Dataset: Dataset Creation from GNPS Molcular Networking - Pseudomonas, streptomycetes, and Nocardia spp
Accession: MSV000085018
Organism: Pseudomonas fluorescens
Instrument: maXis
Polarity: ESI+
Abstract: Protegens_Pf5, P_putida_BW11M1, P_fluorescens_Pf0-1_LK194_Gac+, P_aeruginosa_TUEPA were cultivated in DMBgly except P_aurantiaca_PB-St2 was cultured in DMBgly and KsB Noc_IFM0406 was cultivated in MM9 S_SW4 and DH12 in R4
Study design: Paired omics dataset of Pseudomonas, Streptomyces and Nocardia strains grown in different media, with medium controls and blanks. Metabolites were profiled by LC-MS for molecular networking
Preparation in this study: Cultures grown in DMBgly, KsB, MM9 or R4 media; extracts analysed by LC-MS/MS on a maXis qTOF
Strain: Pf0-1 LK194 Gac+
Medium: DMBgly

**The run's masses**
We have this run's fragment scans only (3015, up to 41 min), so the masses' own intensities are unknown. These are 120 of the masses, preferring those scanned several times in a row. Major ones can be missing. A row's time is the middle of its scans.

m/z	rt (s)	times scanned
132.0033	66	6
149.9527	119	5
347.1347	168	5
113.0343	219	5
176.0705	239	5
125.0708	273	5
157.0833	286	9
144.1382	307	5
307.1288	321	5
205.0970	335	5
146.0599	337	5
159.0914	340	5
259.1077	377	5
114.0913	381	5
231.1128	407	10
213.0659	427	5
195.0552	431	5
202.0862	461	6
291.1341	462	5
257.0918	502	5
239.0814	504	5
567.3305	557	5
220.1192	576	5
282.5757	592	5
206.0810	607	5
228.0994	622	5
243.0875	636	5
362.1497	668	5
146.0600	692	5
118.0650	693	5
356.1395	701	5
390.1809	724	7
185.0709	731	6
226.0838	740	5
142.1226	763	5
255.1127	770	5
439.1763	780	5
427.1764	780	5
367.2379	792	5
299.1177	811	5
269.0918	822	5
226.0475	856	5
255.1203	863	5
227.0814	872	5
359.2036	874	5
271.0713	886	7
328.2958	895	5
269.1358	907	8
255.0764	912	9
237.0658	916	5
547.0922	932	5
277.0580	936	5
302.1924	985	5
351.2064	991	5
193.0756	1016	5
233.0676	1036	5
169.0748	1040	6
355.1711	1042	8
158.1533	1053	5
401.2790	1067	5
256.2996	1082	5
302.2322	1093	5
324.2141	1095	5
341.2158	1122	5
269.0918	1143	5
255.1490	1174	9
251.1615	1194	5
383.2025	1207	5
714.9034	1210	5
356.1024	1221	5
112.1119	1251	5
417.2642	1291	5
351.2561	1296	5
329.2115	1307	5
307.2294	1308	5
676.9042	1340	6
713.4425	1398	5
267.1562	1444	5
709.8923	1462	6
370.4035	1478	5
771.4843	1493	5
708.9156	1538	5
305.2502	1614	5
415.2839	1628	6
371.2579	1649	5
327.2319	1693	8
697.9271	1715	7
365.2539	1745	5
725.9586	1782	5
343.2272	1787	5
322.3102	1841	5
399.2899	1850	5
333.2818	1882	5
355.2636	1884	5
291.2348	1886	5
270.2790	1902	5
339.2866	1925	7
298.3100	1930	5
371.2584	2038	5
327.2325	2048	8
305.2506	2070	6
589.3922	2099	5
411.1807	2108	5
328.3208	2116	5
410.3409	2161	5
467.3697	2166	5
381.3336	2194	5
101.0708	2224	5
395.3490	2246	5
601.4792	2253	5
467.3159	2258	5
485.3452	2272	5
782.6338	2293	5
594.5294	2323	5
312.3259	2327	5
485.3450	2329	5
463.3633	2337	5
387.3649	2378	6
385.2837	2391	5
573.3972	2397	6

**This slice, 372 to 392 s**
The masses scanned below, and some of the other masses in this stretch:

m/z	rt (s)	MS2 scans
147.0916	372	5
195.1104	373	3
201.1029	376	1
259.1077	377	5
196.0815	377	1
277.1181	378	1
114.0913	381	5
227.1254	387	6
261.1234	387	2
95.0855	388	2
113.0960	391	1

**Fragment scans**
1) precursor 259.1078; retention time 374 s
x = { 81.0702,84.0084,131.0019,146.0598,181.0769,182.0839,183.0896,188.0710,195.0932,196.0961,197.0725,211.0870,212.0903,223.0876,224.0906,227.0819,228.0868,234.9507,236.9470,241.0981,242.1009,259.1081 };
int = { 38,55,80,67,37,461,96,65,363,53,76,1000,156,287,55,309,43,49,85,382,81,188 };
Ion C14H15N2O3+, likely [M+H]+ of C14H14N2O3; structure open.
Annotated peaks: m/z 259.1081 C14H15N2O3+ precursor; m/z 241.0981 C14H13N2O2+ (loss of H2O); m/z 227.0819 C13H11N2O2+ (loss of CH4O); m/z 223.0876 C14H11N2O+ (loss of 2 H2O); m/z 211.0870 C13H11N2O+ (loss of CH4O2); m/z 188.0710 C11H10NO2+ (loss of C3H5NO); m/z 182.0839 C12H10N2+•; m/z 146.0598 C9H8NO+; m/z 84.0084 C3H2NO2+
Candidates for C14H14N2O3 [M+H]+, with the chance of each: OCC(O)C(O)c1nccc2c1[nH]c1ccccc12 (in silico), p=12%; Pyridindolol, OCc1cc2c([nH]c3ccccc32)c(C(O)CO)n1, p=7%; OCc1cnc(C(O)CO)c2[nH]c3ccccc3c12 (in silico), p=4%; something else, p=77%

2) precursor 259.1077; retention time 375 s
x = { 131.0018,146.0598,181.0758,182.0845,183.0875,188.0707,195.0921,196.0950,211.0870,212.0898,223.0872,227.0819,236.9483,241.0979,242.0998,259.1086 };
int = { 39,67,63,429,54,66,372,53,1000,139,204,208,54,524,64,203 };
Ion C14H15N2O3+, likely [M+H]+ of C14H14N2O3; structure open.
Annotated peaks: m/z 259.1086 C14H15N2O3+ precursor; m/z 241.0979 C14H13N2O2+ (loss of H2O); m/z 227.0819 C13H11N2O2+ (loss of CH4O); m/z 223.0872 C14H11N2O+ (loss of 2 H2O); m/z 211.0870 C13H11N2O+ (loss of CH4O2); m/z 195.0921 C13H11N2+ (loss of CH2O2 + H2O); m/z 188.0707 C11H10NO2+ (loss of C3H5NO); m/z 182.0845 C12H10N2+•; m/z 181.0758 C12H9N2+ (loss of C2H6O3); m/z 146.0598 C9H8NO+
Candidates for C14H14N2O3 [M+H]+, with the chance of each: OCC(O)C(O)c1nccc2c1[nH]c1ccccc12 (in silico), p=12%; Pyridindolol, OCc1cc2c([nH]c3ccccc32)c(C(O)CO)n1, p=7%; OCc1cnc(C(O)CO)c2[nH]c3ccccc3c12 (in silico), p=4%; something else, p=77%

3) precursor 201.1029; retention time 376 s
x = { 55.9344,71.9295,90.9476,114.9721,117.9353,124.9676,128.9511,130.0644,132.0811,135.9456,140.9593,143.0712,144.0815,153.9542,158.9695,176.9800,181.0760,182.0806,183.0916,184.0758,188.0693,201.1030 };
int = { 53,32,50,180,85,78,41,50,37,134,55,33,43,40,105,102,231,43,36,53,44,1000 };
Mass differences fit NH3 to 184.0758. Fragments with one fitting formula: 144.0815 C10H10N+, 132.0811 C9H10N+.

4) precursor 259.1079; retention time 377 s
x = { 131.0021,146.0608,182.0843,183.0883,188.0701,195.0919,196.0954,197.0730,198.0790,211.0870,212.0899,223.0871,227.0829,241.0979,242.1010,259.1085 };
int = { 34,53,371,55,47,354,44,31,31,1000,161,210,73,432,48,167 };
Ion C14H15N2O3+, likely [M+H]+ of C14H14N2O3; structure open.
Annotated peaks: m/z 259.1085 C14H15N2O3+ precursor; m/z 241.0979 C14H13N2O2+ (loss of H2O); m/z 227.0829 C13H11N2O2+ (loss of CH4O); m/z 223.0871 C14H11N2O+ (loss of 2 H2O); m/z 211.0870 C13H11N2O+ (loss of CH4O2); m/z 195.0919 C13H11N2+ (loss of CH2O2 + H2O); m/z 188.0701 C11H10NO2+ (loss of C3H5NO); m/z 182.0843 C12H10N2+•; m/z 146.0608 C9H8NO+
Candidates for C14H14N2O3 [M+H]+, with the chance of each: OCC(O)C(O)c1nccc2c1[nH]c1ccccc12 (in silico), p=12%; Pyridindolol, OCc1cc2c([nH]c3ccccc32)c(C(O)CO)n1, p=7%; OCc1cnc(C(O)CO)c2[nH]c3ccccc3c12 (in silico), p=4%; something else, p=77%

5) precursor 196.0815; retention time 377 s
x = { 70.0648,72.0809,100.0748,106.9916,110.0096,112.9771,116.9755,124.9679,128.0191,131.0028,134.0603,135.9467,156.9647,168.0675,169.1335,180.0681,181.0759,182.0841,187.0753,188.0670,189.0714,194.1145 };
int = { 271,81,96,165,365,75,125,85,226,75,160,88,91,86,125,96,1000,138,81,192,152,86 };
Mass differences fit C5H8 to 128.0191.

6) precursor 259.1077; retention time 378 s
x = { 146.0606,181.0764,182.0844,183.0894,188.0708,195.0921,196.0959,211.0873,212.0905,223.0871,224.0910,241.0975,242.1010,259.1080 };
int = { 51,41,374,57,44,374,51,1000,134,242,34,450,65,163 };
Ion C14H15N2O3+, likely [M+H]+ of C14H14N2O3; structure open.
Annotated peaks: m/z 259.1080 C14H15N2O3+ precursor; m/z 241.0975 C14H13N2O2+ (loss of H2O); m/z 223.0871 C14H11N2O+ (loss of 2 H2O); m/z 211.0873 C13H11N2O+ (loss of CH4O2); m/z 195.0921 C13H11N2+ (loss of CH2O2 + H2O); m/z 188.0708 C11H10NO2+ (loss of C3H5NO); m/z 182.0844 C12H10N2+•; m/z 181.0764 C12H9N2+ (loss of C2H6O3); m/z 146.0606 C9H8NO+
Candidates for C14H14N2O3 [M+H]+, with the chance of each: OCC(O)C(O)c1nccc2c1[nH]c1ccccc12 (in silico), p=12%; Pyridindolol, OCc1cc2c([nH]c3ccccc32)c(C(O)CO)n1, p=7%; OCc1cnc(C(O)CO)c2[nH]c3ccccc3c12 (in silico), p=4%; something else, p=77%

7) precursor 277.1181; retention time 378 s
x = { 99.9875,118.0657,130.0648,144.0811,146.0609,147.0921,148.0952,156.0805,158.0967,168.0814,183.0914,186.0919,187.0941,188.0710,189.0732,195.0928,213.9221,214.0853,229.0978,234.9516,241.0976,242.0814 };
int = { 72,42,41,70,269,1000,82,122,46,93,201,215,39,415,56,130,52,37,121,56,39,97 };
Ion C14H17N2O4+, likely [M+H]+ of C14H16N2O4; structure open.
Annotated peaks: m/z 242.0814 C14H12NO3+ (loss of H2O + NH3); m/z 229.0978 C13H13N2O2+ (loss of CH4O2); m/z 195.0928 C13H11N2+; m/z 188.0710 C11H10NO2+ (loss of C3H7NO2); m/z 186.0919 C12H12NO+ (loss of C2H5NO3); m/z 183.0914 C12H11N2+ (loss of C2H6O4); m/z 168.0814 C12H10N+; m/z 158.0967 C11H12N+; m/z 156.0805 C11H10N+; m/z 147.0921 C9H11N2+; m/z 146.0609 C9H8NO+; m/z 144.0811 C10H10N+; m/z 130.0648 C9H8N+; m/z 118.0657 C8H8N+
Candidates for C14H16N2O4 [M+H]+, with the chance of each: O=C(O)C1Cc2c([nH]c3ccccc23)C(C(O)CO)N1, p=19%; O=C(O)C1Cc2c([nH]c3ccccc23)C(CO)(CO)N1, p=5%; something else, p=76%

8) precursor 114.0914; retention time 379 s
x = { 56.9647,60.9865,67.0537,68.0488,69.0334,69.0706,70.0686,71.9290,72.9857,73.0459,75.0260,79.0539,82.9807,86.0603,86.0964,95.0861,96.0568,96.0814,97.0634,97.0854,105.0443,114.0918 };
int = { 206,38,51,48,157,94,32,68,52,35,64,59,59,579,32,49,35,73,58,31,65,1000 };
Ion C6H12NO+, likely [M+H]+ of C6H11NO; structure open.
Annotated peaks: m/z 114.0918 C6H12NO+ precursor; m/z 96.0814 C6H10N+ (loss of H2O); m/z 86.0964 C5H12N+ (loss of CO); m/z 86.0603 C4H8NO+ (loss of C2H4); m/z 79.0539 C6H7+ (loss of H2O + NH3); m/z 69.0706 C5H9+ (loss of CH3NO); m/z 69.0334 C4H5O+ (loss of C2H7N); m/z 68.0488 C4H6N+ (loss of C2H6O); m/z 67.0537 C5H7+ (loss of CH5NO)
Candidates for C6H11NO [M+H]+, with the chance of each: 1-Ethyl-2-pyrrolidinone, CCN1CCCC1=O, p=23%; something else, p=77%

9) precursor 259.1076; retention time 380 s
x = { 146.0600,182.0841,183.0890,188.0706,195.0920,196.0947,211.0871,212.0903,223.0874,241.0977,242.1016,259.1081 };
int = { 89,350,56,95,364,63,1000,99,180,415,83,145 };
Ion C14H15N2O3+, likely [M+H]+ of C14H14N2O3; structure open.
Annotated peaks: m/z 259.1081 C14H15N2O3+ precursor; m/z 241.0977 C14H13N2O2+ (loss of H2O); m/z 223.0874 C14H11N2O+ (loss of 2 H2O); m/z 211.0871 C13H11N2O+ (loss of CH4O2); m/z 195.0920 C13H11N2+ (loss of CH2O2 + H2O); m/z 188.0706 C11H10NO2+ (loss of C3H5NO); m/z 182.0841 C12H10N2+•; m/z 146.0600 C9H8NO+
Candidates for C14H14N2O3 [M+H]+, with the chance of each: OCC(O)C(O)c1nccc2c1[nH]c1ccccc12 (in silico), p=12%; Pyridindolol, OCc1cc2c([nH]c3ccccc32)c(C(O)CO)n1, p=7%; OCc1cnc(C(O)CO)c2[nH]c3ccccc3c12 (in silico), p=4%; something else, p=77%

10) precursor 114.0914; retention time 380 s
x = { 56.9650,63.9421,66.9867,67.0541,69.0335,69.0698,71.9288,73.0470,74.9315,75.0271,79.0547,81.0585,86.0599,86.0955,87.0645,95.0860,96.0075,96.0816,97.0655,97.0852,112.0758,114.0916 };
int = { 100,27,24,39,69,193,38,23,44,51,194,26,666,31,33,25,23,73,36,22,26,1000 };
Ion C6H12NO+, likely [M+H]+ of C6H11NO; structure open.
Annotated peaks: m/z 114.0916 C6H12NO+ precursor; m/z 97.0655 C6H9O+ (loss of NH3); m/z 96.0816 C6H10N+ (loss of H2O); m/z 86.0599 C4H8NO+ (loss of C2H4); m/z 79.0547 C6H7+ (loss of H2O + NH3); m/z 69.0698 C5H9+ (loss of CH3NO); m/z 69.0335 C4H5O+ (loss of C2H7N); m/z 67.0541 C5H7+ (loss of CH5NO)
Candidates for C6H11NO [M+H]+, with the chance of each: 1-Ethyl-2-pyrrolidinone, CCN1CCCC1=O, p=23%; something else, p=77%

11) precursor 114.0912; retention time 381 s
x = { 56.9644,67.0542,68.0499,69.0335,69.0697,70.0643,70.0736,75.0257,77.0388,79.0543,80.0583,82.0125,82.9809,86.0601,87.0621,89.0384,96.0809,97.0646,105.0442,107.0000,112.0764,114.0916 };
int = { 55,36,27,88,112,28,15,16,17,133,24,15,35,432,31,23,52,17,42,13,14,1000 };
Ion C6H12NO+, likely [M+H]+ of C6H11NO; structure open.
Annotated peaks: m/z 114.0916 C6H12NO+ precursor; m/z 96.0809 C6H10N+ (loss of H2O); m/z 86.0601 C4H8NO+ (loss of C2H4); m/z 79.0543 C6H7+ (loss of H2O + NH3); m/z 70.0643 C4H8N+ (loss of C2H4O); m/z 69.0697 C5H9+ (loss of CH3NO); m/z 69.0335 C4H5O+ (loss of C2H7N); m/z 68.0499 C4H6N+ (loss of C2H6O); m/z 67.0542 C5H7+ (loss of CH5NO)
Candidates for C6H11NO [M+H]+, with the chance of each: 1-Ethyl-2-pyrrolidinone, CCN1CCCC1=O, p=24%; something else, p=76%

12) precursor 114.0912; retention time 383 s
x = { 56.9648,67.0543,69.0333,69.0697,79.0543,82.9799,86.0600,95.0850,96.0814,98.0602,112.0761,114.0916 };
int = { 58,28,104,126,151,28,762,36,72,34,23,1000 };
Composition C6H12NO+; not identified further.
Annotated peaks: m/z 114.0916 C6H12NO+ precursor; m/z 98.0602 C5H8NO+ (loss of CH4); m/z 96.0814 C6H10N+ (loss of H2O); m/z 86.0600 C4H8NO+ (loss of C2H4); m/z 79.0543 C6H7+ (loss of H2O + NH3); m/z 69.0697 C5H9+ (loss of CH3NO); m/z 69.0333 C4H5O+ (loss of C2H7N)

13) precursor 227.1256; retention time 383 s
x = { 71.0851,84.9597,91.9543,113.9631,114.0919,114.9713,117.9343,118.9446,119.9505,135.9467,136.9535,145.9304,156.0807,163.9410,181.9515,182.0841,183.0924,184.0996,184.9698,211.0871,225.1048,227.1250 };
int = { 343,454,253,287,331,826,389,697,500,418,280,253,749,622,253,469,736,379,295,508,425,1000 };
Fragments with one fitting formula: 71.0851 C5H11+.

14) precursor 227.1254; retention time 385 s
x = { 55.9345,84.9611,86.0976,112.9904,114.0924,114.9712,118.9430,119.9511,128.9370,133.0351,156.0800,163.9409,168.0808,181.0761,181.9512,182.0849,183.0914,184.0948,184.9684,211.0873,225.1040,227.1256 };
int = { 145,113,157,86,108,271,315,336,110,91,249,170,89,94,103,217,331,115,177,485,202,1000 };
Unassigned.

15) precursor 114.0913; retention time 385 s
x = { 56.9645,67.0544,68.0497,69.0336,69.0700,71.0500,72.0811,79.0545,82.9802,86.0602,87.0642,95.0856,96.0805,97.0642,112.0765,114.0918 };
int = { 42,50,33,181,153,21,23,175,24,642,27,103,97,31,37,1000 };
Composition C6H12NO+; not identified further.
Annotated peaks: m/z 114.0918 C6H12NO+ precursor; m/z 97.0642 C6H9O+ (loss of NH3); m/z 96.0805 C6H10N+ (loss of H2O); m/z 86.0602 C4H8NO+ (loss of C2H4); m/z 79.0545 C6H7+ (loss of H2O + NH3); m/z 69.0700 C5H9+ (loss of CH3NO); m/z 69.0336 C4H5O+ (loss of C2H7N); m/z 68.0497 C4H6N+ (loss of C2H6O); m/z 67.0544 C5H7+ (loss of CH5NO)

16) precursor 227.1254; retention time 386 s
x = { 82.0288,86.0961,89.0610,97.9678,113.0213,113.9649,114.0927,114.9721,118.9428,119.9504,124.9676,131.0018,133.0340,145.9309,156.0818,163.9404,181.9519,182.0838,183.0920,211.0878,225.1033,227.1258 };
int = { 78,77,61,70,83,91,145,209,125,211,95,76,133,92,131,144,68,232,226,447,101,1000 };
Fragments with one fitting formula: 86.0961 C5H12N+. Often a marker: 86.0961 (leucine or isoleucine immonium); isomers are possible.

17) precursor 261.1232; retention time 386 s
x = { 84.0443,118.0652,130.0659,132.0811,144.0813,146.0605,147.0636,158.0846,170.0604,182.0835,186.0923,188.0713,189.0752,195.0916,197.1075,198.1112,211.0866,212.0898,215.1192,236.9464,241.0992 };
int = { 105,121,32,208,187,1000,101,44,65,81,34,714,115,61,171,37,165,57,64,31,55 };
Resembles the [M+H]+ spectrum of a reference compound (O=C(O)C(CO)NC(Cc1c[nH]c2ccccc12)C(=O)O, m/z 293.1132); the precursor differs by -O2. Formula C14H16N2O3, [M+H]+. The formula is firmer than the structure.
Annotated peaks: m/z 215.1192 C13H15N2O+ (loss of CH2O2); m/z 188.0713 C11H10NO2+ (loss of C3H7NO); m/z 170.0604 C11H8NO+ (loss of C3H9NO2); m/z 146.0605 C9H8NO+; m/z 144.0813 C10H10N+; m/z 132.0811 C9H10N+; m/z 130.0659 C9H8N+; m/z 118.0652 C8H8N+; m/z 84.0443 C4H6NO+

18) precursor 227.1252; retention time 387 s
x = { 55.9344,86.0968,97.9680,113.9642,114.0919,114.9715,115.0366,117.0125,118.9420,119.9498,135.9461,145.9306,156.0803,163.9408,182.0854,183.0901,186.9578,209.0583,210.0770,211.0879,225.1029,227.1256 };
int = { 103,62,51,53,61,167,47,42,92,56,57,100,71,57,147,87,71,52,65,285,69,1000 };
Fragments with one fitting formula: 86.0968 C5H12N+.

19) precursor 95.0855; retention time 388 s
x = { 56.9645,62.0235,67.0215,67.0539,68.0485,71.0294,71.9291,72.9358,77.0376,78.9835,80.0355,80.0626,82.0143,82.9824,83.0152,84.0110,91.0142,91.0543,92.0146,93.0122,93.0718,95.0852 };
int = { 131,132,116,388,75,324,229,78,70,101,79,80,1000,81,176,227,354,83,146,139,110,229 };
Composition C7H11+; not identified further. Another ion of the same compound would help confirm this. Some main peaks are unassigned, so the spectrum may be mixed.

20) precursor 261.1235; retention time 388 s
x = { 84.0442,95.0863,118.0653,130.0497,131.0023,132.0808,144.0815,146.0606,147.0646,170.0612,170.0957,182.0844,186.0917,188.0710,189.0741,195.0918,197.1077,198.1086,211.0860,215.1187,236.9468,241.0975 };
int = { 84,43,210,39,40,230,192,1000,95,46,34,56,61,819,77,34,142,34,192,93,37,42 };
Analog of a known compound (O=C(O)CNCc1c[nH]c2ccccc12); mass difference +56.0262, +C3H4O. Ion C14H17N2O3+, neutral C14H16N2O3. Treat the relationship as a lead only.
Annotated peaks: m/z 215.1187 C13H15N2O+ (loss of CH2O2); m/z 188.0710 C11H10NO2+ (loss of C3H7NO); m/z 186.0917 C12H12NO+ (loss of C2H5NO2); m/z 170.0612 C11H8NO+ (loss of C3H9NO2); m/z 146.0606 C9H8NO+; m/z 144.0815 C10H10N+; m/z 132.0808 C9H10N+; m/z 118.0653 C8H8N+

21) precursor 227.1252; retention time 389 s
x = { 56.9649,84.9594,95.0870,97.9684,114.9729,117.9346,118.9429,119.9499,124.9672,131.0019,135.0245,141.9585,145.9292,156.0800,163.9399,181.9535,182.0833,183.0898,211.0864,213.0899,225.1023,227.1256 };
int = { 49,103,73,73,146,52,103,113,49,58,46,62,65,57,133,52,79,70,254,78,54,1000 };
Unknown.

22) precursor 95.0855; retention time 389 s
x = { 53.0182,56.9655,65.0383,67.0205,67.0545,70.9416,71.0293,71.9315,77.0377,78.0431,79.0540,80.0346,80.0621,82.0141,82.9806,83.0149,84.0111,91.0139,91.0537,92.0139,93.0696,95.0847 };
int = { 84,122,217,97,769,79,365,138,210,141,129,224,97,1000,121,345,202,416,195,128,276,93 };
Best ion formula, uncertain: C7H11+. Possibly formed in the source. Some main peaks are unassigned, so the spectrum may be mixed.

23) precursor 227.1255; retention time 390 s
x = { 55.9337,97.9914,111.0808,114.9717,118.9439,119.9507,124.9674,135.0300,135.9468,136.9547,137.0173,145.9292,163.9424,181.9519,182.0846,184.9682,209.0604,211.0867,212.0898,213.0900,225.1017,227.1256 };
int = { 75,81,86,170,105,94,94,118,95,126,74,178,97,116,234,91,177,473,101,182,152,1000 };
No confident match or formula.

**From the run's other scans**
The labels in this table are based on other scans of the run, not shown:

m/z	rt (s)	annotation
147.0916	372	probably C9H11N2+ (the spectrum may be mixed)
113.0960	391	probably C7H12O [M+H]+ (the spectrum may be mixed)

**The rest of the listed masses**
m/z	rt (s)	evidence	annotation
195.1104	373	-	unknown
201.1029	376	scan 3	unknown
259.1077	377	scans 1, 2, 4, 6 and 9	probably C14H14N2O3 [M+H]+
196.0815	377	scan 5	unknown
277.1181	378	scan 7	probably C14H16N2O4 [M+H]+
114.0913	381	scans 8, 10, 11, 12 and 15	probably C6H11NO [M+H]+
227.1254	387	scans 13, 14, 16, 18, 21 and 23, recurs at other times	unknown (perhaps background, or a peak's tail)
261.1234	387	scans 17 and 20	probably C14H16N2O3 [M+H]+
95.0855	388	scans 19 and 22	probably C7H11+ (the spectrum may be mixed)